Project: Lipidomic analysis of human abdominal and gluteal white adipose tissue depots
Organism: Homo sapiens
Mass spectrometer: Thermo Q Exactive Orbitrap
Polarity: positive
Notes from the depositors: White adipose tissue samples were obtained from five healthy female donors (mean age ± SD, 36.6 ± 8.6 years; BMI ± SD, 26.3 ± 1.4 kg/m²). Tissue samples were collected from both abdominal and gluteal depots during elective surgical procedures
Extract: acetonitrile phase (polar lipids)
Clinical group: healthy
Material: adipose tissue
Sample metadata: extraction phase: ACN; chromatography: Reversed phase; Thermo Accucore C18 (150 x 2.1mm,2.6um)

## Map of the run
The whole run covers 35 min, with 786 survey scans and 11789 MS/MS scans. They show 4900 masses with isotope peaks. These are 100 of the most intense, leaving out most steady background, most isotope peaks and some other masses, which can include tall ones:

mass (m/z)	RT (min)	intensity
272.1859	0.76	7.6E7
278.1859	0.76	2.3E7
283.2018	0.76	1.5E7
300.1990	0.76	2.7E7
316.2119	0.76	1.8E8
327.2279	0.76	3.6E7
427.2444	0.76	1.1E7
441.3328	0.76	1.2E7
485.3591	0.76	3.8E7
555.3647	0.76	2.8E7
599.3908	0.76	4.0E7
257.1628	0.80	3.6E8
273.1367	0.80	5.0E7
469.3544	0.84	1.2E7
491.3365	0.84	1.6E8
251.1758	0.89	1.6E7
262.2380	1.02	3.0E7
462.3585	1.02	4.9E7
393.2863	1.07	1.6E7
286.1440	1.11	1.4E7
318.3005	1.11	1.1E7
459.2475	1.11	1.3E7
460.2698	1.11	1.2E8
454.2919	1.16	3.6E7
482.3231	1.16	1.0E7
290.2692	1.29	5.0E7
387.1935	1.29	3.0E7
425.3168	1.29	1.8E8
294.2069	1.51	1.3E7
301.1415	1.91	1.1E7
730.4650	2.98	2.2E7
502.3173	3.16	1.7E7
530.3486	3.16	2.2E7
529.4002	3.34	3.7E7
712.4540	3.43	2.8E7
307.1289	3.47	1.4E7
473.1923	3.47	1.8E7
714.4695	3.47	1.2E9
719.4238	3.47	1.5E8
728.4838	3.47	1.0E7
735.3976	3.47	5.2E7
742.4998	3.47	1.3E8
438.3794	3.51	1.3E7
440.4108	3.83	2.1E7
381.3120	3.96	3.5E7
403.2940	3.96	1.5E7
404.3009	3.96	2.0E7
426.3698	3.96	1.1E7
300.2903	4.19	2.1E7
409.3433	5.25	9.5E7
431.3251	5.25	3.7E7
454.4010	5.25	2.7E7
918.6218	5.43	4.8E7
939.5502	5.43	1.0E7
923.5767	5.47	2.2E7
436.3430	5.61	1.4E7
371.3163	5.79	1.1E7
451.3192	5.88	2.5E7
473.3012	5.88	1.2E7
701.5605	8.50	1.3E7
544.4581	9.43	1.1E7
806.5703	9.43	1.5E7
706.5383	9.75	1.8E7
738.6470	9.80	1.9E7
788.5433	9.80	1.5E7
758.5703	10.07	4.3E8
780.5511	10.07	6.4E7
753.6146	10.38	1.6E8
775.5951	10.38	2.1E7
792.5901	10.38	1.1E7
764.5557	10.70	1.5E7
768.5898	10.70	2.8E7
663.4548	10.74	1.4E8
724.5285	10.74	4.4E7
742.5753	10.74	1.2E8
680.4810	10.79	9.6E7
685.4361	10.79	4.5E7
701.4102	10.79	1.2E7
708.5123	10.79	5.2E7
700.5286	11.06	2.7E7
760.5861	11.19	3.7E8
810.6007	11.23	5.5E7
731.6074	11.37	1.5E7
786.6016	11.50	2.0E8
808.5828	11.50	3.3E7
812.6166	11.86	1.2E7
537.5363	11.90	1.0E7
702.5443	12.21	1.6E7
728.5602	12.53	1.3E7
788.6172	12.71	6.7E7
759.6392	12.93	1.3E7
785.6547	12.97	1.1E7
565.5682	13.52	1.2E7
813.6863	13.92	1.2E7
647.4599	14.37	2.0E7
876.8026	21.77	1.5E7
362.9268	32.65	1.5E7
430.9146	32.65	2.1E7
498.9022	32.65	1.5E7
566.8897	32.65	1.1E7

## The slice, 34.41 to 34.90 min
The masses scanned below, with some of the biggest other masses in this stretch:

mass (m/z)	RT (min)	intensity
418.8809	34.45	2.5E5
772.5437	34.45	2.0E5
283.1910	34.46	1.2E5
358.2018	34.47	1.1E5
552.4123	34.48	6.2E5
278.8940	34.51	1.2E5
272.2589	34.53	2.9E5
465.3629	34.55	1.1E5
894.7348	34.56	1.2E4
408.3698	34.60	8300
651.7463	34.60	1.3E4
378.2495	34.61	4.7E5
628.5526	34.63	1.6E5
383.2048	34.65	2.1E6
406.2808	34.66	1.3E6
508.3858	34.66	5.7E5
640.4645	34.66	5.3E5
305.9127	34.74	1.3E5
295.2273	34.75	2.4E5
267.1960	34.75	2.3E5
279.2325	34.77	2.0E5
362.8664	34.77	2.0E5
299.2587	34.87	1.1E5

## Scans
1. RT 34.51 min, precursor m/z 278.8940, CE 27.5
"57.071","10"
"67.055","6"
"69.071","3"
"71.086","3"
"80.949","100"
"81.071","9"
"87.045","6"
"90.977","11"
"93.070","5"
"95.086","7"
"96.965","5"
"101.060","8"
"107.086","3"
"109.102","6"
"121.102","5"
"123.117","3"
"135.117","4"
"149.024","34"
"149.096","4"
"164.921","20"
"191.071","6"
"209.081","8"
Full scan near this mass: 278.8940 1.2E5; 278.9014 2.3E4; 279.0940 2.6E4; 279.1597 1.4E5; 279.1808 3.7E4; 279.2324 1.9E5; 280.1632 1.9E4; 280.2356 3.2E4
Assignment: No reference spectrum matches. No formula scored well. Low-mass fragments fit 67.055 C5H7+. The spectrum may be mixed.

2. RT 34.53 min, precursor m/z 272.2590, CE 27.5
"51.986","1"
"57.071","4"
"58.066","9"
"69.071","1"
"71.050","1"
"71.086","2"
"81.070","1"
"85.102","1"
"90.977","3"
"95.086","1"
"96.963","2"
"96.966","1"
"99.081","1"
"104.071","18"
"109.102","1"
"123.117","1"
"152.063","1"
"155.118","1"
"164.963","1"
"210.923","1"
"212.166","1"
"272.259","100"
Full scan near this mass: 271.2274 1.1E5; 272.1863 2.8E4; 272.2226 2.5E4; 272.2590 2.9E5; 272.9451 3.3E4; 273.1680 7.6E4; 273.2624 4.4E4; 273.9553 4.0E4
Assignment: [M+H]+ of C16H33NO2; a weak lead is 2-(Dodecyldimethylammonio)acetate, CCCCCCCCCCCC[N+](C)(C)CC(=O)[O-] or something close to it. Class: Carboxylic acids and derivatives.
Fragment ions: 57.071 C4H9+ | 58.066 C3H8N+ | 69.071 C5H9+ | 71.086 C5H11+ | 81.070 C6H9+ | 85.102 C6H13+ | 95.086 C7H11+ | 99.081 C6H11O+ | 104.071 C4H10NO2+ | 109.102 C8H13+ | 123.117 C9H15+ | 272.259 precursor

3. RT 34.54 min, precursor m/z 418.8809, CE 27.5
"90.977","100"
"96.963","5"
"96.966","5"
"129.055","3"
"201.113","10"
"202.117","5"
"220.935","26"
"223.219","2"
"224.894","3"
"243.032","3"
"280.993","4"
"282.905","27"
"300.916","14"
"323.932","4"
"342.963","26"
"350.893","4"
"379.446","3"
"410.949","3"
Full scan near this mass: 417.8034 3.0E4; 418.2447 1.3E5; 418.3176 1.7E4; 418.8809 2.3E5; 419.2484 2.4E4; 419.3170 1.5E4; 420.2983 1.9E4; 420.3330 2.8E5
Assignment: Reads as inorganic or metal-containing ion.

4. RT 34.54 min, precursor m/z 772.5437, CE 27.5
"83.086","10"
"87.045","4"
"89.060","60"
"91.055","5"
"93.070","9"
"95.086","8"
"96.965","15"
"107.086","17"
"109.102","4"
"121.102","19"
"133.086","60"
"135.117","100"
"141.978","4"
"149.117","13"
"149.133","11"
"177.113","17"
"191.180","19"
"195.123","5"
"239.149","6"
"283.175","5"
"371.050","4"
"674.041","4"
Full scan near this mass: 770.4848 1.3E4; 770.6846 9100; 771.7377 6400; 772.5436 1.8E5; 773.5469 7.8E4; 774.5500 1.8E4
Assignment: Tentative composition C38H78NO14+. The call may need more than this one scan.
Fragment ions: 83.086 C6H11+ | 87.045 C4H7O2+ | 89.060 C4H9O2+ | 91.055 C7H7+ | 93.070 C7H9+ | 95.086 C7H11+ | 107.086 C8H11+ | 109.102 C8H13+ | 121.102 C9H13+ | 133.086 C6H13O3+ | 135.117 C10H15+ | 149.117 C7H17O3+ | 149.133 C11H17+ | 177.113 C8H17O4+ | 191.180 C14H23+ | 195.123 C8H19O5+ | 239.149 C10H23O6+

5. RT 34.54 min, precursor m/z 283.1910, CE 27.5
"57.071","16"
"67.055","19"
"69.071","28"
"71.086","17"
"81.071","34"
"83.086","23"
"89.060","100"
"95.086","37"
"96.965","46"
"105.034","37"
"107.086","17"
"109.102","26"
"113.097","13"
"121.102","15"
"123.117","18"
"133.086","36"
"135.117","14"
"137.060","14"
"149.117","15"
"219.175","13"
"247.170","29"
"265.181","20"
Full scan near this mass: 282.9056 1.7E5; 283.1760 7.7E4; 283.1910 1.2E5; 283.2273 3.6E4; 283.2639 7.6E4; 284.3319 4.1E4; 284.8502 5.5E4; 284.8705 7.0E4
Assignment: Likely formula C16H26O4 ([M+H]+, ion C16H27O4+). The spectrum may be mixed.
Fragment ions: 57.071 C4H9+ | 67.055 C5H7+ | 69.071 C5H9+ | 71.086 C5H11+ | 81.071 C6H9+ | 83.086 C6H11+ | 95.086 C7H11+ | 105.034 C7H5O+ | 107.086 C8H11+ | 109.102 C8H13+ | 113.097 C7H13O+ | 121.102 C9H13+ | 123.117 C9H15+ | 135.117 C10H15+ | 137.060 C8H9O2+ | 149.117 C7H17O3+ | 219.175 C15H23O+ loss of CH2O2 + H2O | 247.170 C16H23O2+ loss of 2 H2O | 265.181 C16H25O3+ loss of H2O

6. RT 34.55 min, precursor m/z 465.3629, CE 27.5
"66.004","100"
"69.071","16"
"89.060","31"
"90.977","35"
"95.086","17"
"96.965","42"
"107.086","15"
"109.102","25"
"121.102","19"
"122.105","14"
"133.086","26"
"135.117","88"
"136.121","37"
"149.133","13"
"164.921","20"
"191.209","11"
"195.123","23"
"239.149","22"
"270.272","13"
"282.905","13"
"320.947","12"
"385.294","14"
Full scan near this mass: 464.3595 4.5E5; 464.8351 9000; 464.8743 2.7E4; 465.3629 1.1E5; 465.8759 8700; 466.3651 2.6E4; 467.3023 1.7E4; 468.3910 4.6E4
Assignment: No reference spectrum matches. No formula scored well. Low-mass fragments fit 149.133 C11H17+, 135.117 C10H15+, 133.086 C6H13O3+, 121.102 C9H13+, 109.102 C8H13+, 107.086 C8H11+, 95.086 C7H11+, 89.060 C4H9O2+, 69.071 C5H9+. Commonly read as 133.086 (polyethylene glycol unit), 89.060 (polyethylene glycol unit), though other structures fit.

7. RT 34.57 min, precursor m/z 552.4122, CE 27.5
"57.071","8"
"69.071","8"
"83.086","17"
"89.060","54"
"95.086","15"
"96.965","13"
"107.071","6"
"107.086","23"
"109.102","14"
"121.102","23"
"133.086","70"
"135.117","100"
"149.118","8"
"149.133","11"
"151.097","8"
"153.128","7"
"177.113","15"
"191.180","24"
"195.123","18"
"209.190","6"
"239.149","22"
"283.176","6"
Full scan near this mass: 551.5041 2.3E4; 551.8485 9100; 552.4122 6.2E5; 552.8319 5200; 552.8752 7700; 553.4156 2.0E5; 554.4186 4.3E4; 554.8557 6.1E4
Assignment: Tentative composition C28H58NO9+.
Fragment ions: 57.071 C4H9+ | 69.071 C5H9+ | 83.086 C6H11+ | 89.060 C4H9O2+ | 95.086 C7H11+ | 107.071 C4H11O3+ | 107.086 C8H11+ | 109.102 C8H13+ | 121.102 C9H13+ | 133.086 C6H13O3+ | 135.117 C10H15+ | 149.118 C7H17O3+ | 149.133 C11H17+ | 151.097 C6H15O4+ | 153.128 C10H17O+ | 177.113 C8H17O4+ | 191.180 C14H23+ | 195.123 C8H19O5+ | 209.190 C14H25O+ | 239.149 C10H23O6+ | 283.176 C12H27O7+

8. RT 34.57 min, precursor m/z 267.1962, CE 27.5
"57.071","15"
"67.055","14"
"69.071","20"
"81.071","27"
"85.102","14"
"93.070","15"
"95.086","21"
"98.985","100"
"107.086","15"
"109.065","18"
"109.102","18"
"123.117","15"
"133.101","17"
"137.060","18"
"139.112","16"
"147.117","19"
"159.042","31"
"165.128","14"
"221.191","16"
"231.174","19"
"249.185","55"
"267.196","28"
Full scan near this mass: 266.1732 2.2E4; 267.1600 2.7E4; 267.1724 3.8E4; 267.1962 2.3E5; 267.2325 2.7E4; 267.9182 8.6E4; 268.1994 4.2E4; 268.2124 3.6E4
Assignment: The ion is C16H27O3+.
Candidates for C16H26O3 [M+H]+, with the chance of each: 3-[(E)-dodec-2-enyl]oxolane-2,5-dione, CCCCCCCCCC=CCC1CC(=O)OC1=O 11% | other 89%
Fragment ions: 57.071 C4H9+ | 67.055 C5H7+ | 69.071 C5H9+ | 81.071 C6H9+ | 85.102 C6H13+ | 93.070 C7H9+ | 95.086 C7H11+ | 107.086 C8H11+ | 109.065 C7H9O+ | 109.102 C8H13+ | 123.117 C9H15+ | 133.101 C10H13+ | 137.060 C8H9O2+ | 139.112 C9H15O+ | 147.117 C11H15+ | 165.128 C11H17O+ | 221.191 C15H25O+ loss of CH2O2 | 249.185 C16H25O2+ loss of H2O | 267.196 precursor

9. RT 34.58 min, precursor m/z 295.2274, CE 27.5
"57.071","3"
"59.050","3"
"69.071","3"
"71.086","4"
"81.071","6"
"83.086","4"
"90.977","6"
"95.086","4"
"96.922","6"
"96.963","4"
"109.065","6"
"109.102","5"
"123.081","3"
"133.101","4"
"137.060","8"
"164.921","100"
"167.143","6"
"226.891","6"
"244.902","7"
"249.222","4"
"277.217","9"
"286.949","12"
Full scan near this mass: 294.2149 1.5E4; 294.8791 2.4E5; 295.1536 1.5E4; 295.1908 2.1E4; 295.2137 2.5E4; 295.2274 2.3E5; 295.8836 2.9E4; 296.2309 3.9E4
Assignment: Likely formula C18H30O3 ([M+H]+, ion C18H31O3+). Some main peaks are unassigned, so the spectrum may be mixed. The spectrum may be mixed.

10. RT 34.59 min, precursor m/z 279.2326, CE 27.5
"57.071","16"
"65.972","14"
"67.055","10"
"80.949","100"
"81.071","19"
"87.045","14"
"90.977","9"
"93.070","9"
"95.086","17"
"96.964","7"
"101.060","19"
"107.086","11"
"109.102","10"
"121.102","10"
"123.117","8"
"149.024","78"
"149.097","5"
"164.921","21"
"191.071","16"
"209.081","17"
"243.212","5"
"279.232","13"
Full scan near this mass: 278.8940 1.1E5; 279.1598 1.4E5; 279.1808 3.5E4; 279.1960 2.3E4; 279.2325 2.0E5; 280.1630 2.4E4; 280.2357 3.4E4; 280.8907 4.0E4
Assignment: The ion is C18H31O2+. This scan alone may not settle the call. Some main peaks are unassigned, so the spectrum may be mixed. The spectrum may be mixed.

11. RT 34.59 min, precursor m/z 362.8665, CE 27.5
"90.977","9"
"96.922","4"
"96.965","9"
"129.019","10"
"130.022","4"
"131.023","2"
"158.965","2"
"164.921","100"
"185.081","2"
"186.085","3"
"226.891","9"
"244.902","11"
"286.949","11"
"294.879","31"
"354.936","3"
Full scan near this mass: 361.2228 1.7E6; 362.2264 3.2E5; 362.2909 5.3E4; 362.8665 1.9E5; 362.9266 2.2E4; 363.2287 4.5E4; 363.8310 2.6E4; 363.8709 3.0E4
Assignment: Reads as inorganic or metal-containing ion.

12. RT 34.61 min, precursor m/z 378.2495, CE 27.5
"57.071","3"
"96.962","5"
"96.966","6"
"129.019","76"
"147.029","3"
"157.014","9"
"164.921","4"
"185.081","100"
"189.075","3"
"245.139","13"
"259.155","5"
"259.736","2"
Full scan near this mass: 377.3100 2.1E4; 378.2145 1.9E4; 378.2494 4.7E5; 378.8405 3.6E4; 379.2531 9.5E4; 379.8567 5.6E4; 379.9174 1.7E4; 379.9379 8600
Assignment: Likely Tributyl citrate, CCCCOC(=O)CC(O)(CC(=O)OCCCC)C(=O)OCCCC (C18H32O7, [M+NH4]+). Class: Carboxylic acids and derivatives.
Candidates for C18H32O7 [M+NH4]+, with the chance of each: Tributyl citrate, CCCCOC(=O)CC(O)(CC(=O)OCCCC)C(=O)OCCCC 73% | tris(2-methylpropyl) 2-hydroxypropane-1,2,3-tricarboxylate, CC(C)COC(=O)CC(O)(CC(=O)OCC(C)C)C(=O)OCC(C)C 5% | dibutyl 2-(1-butylperoxyethenyl)-2-hydroxybutanedioate, C=C(OOCCCC)C(O)(CC(=O)OCCCC)C(=O)OCCCC 3% | other 19%
Fragment ions: 129.019 C5H5O4+ | 157.014 C6H5O5+ | 185.081 C9H13O4+ | 245.139 C12H21O5+ (*C(O)(CC(=O)OCCCC)C(=O)OCCCC) | 259.155 C13H23O5+

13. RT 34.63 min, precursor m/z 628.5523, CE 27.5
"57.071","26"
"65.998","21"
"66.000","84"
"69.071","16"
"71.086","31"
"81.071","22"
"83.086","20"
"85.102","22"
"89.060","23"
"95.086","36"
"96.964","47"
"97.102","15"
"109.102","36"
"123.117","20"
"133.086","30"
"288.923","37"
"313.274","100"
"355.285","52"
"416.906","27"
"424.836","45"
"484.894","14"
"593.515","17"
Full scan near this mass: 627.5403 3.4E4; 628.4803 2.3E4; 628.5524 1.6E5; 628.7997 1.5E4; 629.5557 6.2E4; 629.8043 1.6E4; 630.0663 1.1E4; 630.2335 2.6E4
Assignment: Tentative composition C37H74NO6+.
Fragment ions: 57.071 C4H9+ | 69.071 C5H9+ | 71.086 C5H11+ | 81.071 C6H9+ | 83.086 C6H11+ | 85.102 C6H13+ | 95.086 C7H11+ | 97.102 C7H13+ | 109.102 C8H13+ | 123.117 C9H15+ | 355.285 C21H39O4+ | 593.515 C37H69O5+ loss of H2O + NH3

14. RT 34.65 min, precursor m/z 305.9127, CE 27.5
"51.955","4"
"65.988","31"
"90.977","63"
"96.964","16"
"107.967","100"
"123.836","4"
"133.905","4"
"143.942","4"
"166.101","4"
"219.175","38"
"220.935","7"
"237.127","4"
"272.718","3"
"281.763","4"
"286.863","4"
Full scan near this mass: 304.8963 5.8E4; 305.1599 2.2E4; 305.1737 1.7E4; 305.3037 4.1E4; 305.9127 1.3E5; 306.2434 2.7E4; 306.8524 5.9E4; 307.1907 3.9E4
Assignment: Reads as inorganic or metal-containing ion.

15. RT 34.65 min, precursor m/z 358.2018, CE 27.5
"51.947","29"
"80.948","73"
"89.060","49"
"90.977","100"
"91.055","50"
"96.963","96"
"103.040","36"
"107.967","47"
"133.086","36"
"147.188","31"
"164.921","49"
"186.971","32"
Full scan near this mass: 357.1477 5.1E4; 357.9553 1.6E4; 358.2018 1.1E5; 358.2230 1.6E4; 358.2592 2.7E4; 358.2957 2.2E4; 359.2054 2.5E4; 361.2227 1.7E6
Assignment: Tentative composition C21H28NO4+. This scan alone may not settle the call. Some main peaks are unassigned, so the spectrum may be mixed. The spectrum may be mixed.

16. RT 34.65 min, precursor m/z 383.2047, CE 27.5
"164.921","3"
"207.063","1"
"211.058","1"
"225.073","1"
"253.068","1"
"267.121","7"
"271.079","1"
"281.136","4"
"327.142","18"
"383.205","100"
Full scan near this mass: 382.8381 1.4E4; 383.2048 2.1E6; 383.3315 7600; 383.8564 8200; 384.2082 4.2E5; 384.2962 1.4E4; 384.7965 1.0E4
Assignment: Likely Tributyl citrate, CCCCOC(=O)CC(O)(CC(=O)OCCCC)C(=O)OCCCC (C18H32O7, [M+Na]+). Class: Carboxylic acids and derivatives.
Candidates for C18H32O7 [M+Na]+, with the chance of each: Tributyl citrate, CCCCOC(=O)CC(O)(CC(=O)OCCCC)C(=O)OCCCC 88% | tris(2-methylpropyl) 2-hydroxypropane-1,2,3-tricarboxylate, CC(C)COC(=O)CC(O)(CC(=O)OCC(C)C)C(=O)OCC(C)C 6% | other 6%
Fragment ions: 207.063 C9H12NaO4+ | 267.121 C12H20NaO5+ | 281.136 C13H22NaO5+ | 327.142 C14H24NaO7+ loss of C4H8 | 383.205 precursor

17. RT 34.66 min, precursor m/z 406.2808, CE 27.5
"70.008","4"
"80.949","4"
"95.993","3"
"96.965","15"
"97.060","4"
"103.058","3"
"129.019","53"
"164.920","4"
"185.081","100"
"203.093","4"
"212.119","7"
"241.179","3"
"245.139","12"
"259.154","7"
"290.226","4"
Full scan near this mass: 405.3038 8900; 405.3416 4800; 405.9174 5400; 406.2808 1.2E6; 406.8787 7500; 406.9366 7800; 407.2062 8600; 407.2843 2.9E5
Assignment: [M+NH4]+ of C20H36O7; a weak lead is CCCCCCOC(=O)C(O)(CC(=O)OCCCC)CC(=O)OCCCC or something close to it. Class: Carboxylic acids and derivatives.
Candidates for C20H36O7 [M+NH4]+, with the chance of each: CCCCCCOC(=O)C(O)(CC(=O)OCCCC)CC(=O)OCCCC 24% | CCCCCCOC(=O)CC(O)(CC(=O)OCCCC)C(=O)OCCCC (in silico) 7% | other 69%
Fragment ions: 129.019 C5H5O4+ | 185.081 C9H13O4+ | 203.093 C9H15O5+ | 245.139 C12H21O5+ | 259.154 C13H23O5+

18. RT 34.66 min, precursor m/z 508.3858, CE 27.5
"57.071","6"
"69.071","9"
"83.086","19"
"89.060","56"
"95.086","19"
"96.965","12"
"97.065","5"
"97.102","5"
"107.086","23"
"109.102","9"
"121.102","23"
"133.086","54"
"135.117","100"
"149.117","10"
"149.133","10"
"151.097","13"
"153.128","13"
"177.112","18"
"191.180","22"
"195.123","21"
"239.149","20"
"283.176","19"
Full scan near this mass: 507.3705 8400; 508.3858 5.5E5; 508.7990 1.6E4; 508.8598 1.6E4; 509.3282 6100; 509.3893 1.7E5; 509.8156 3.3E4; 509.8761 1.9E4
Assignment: Likely formula C26H50O8 ([M+NH4]+, ion C26H54NO8+).
Fragment ions: 57.071 C4H9+ | 69.071 C5H9+ | 83.086 C6H11+ | 89.060 C4H9O2+ | 95.086 C7H11+ | 97.065 C6H9O+ | 97.102 C7H13+ | 107.086 C8H11+ | 109.102 C8H13+ | 121.102 C9H13+ | 133.086 C6H13O3+ | 135.117 C10H15+ | 149.117 C7H17O3+ | 149.133 C11H17+ | 151.097 C6H15O4+ | 153.128 C10H17O+ | 177.112 C8H17O4+ | 191.180 C14H23+ | 195.123 C8H19O5+ | 239.149 C10H23O6+ | 283.176 C12H27O7+

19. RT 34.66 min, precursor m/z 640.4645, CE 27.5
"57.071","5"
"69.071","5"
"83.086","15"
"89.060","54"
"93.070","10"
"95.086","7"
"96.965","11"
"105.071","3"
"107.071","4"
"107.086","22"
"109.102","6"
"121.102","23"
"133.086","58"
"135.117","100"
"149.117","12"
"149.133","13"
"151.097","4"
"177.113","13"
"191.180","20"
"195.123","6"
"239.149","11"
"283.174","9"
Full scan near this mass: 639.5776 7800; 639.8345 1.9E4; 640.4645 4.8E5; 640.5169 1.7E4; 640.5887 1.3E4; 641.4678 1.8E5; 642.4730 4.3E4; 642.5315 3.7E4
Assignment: Tentative composition C32H66NO11+. The call may need more than this one scan.
Fragment ions: 57.071 C4H9+ | 69.071 C5H9+ | 83.086 C6H11+ | 89.060 C4H9O2+ | 93.070 C7H9+ | 95.086 C7H11+ | 107.071 C4H11O3+ | 107.086 C8H11+ | 109.102 C8H13+ | 121.102 C9H13+ | 133.086 C6H13O3+ | 135.117 C10H15+ | 149.117 C7H17O3+ | 149.133 C11H17+ | 151.097 C6H15O4+ | 177.113 C8H17O4+ | 191.180 C14H23+ | 195.123 C8H19O5+

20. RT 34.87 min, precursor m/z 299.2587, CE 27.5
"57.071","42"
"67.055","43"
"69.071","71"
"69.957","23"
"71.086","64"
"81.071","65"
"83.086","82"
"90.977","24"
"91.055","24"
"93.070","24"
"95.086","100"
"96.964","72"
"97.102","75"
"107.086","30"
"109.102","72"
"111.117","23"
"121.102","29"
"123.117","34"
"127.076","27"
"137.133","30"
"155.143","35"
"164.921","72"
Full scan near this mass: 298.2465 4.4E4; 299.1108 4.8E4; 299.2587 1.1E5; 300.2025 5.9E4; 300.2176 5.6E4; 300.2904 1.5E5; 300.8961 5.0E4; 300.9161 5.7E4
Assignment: Likely formula C18H34O3 ([M+H]+, ion C18H35O3+). The spectrum may be mixed.
Fragment ions: 57.071 C4H9+ | 67.055 C5H7+ | 69.071 C5H9+ | 71.086 C5H11+ | 81.071 C6H9+ | 83.086 C6H11+ | 91.055 C7H7+ | 93.070 C7H9+ | 95.086 C7H11+ | 97.102 C7H13+ | 107.086 C8H11+ | 109.102 C8H13+ | 111.117 C8H15+ | 121.102 C9H13+ | 123.117 C9H15+ | 127.076 C7H11O2+ | 137.133 C10H17+ | 155.143 C10H19O+

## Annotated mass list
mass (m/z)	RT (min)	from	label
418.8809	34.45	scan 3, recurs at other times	probably an inorganic or metal-containing ion (perhaps background, or a peak's tail)
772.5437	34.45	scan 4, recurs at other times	tentatively C38H78NO14+ (perhaps background, or a peak's tail)
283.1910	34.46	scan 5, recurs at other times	probably C16H26O4 [M+H]+ (the spectrum may be mixed) (perhaps background, or a peak's tail)
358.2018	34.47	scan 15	tentatively C21H28NO4+ (the spectrum may be mixed)
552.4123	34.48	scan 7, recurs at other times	tentatively C28H58NO9+ (perhaps background, or a peak's tail)
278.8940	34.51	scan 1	unlabelled
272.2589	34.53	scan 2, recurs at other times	tentatively 2-(Dodecyldimethylammonio)acetate or an isomer, C16H33NO2 [M+H]+, usually a lab contaminant (perhaps background, or a peak's tail)
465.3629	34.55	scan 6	unlabelled
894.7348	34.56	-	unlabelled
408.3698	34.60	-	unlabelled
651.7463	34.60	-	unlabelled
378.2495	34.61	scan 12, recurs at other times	likely Tributyl citrate, C18H32O7 [M+NH4]+, usually a lab contaminant (perhaps background, or a peak's tail)
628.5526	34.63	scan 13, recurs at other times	tentatively C37H74NO6+ (perhaps background, or a peak's tail)
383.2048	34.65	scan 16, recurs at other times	likely Tributyl citrate, C18H32O7 [M+Na]+, usually a lab contaminant (perhaps background, or a peak's tail)
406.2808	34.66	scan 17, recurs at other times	tentatively CCCCCCOC(=O)C(O)(CC(=O)OCCCC)CC(=O)OCCCC or an isomer, C20H36O7 [M+NH4]+, usually a lab contaminant (perhaps background, or a peak's tail)
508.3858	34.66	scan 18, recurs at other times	probably C26H50O8 [M+NH4]+ (perhaps background, or a peak's tail)
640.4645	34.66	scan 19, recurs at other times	tentatively C32H66NO11+ (perhaps background, or a peak's tail)
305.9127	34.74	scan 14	probably an inorganic or metal-containing ion
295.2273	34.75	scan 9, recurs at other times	probably C18H30O3 [M+H]+ (the spectrum may be mixed) (perhaps background, or a peak's tail)
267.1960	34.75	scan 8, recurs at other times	C16H27O3+ (perhaps background, or a peak's tail)
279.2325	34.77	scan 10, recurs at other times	probably C18H31O2+ (the spectrum may be mixed) (perhaps background, or a peak's tail)
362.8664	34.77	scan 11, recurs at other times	probably an inorganic or metal-containing ion (perhaps background, or a peak's tail)
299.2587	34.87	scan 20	probably C18H34O3 [M+H]+ (the spectrum may be mixed)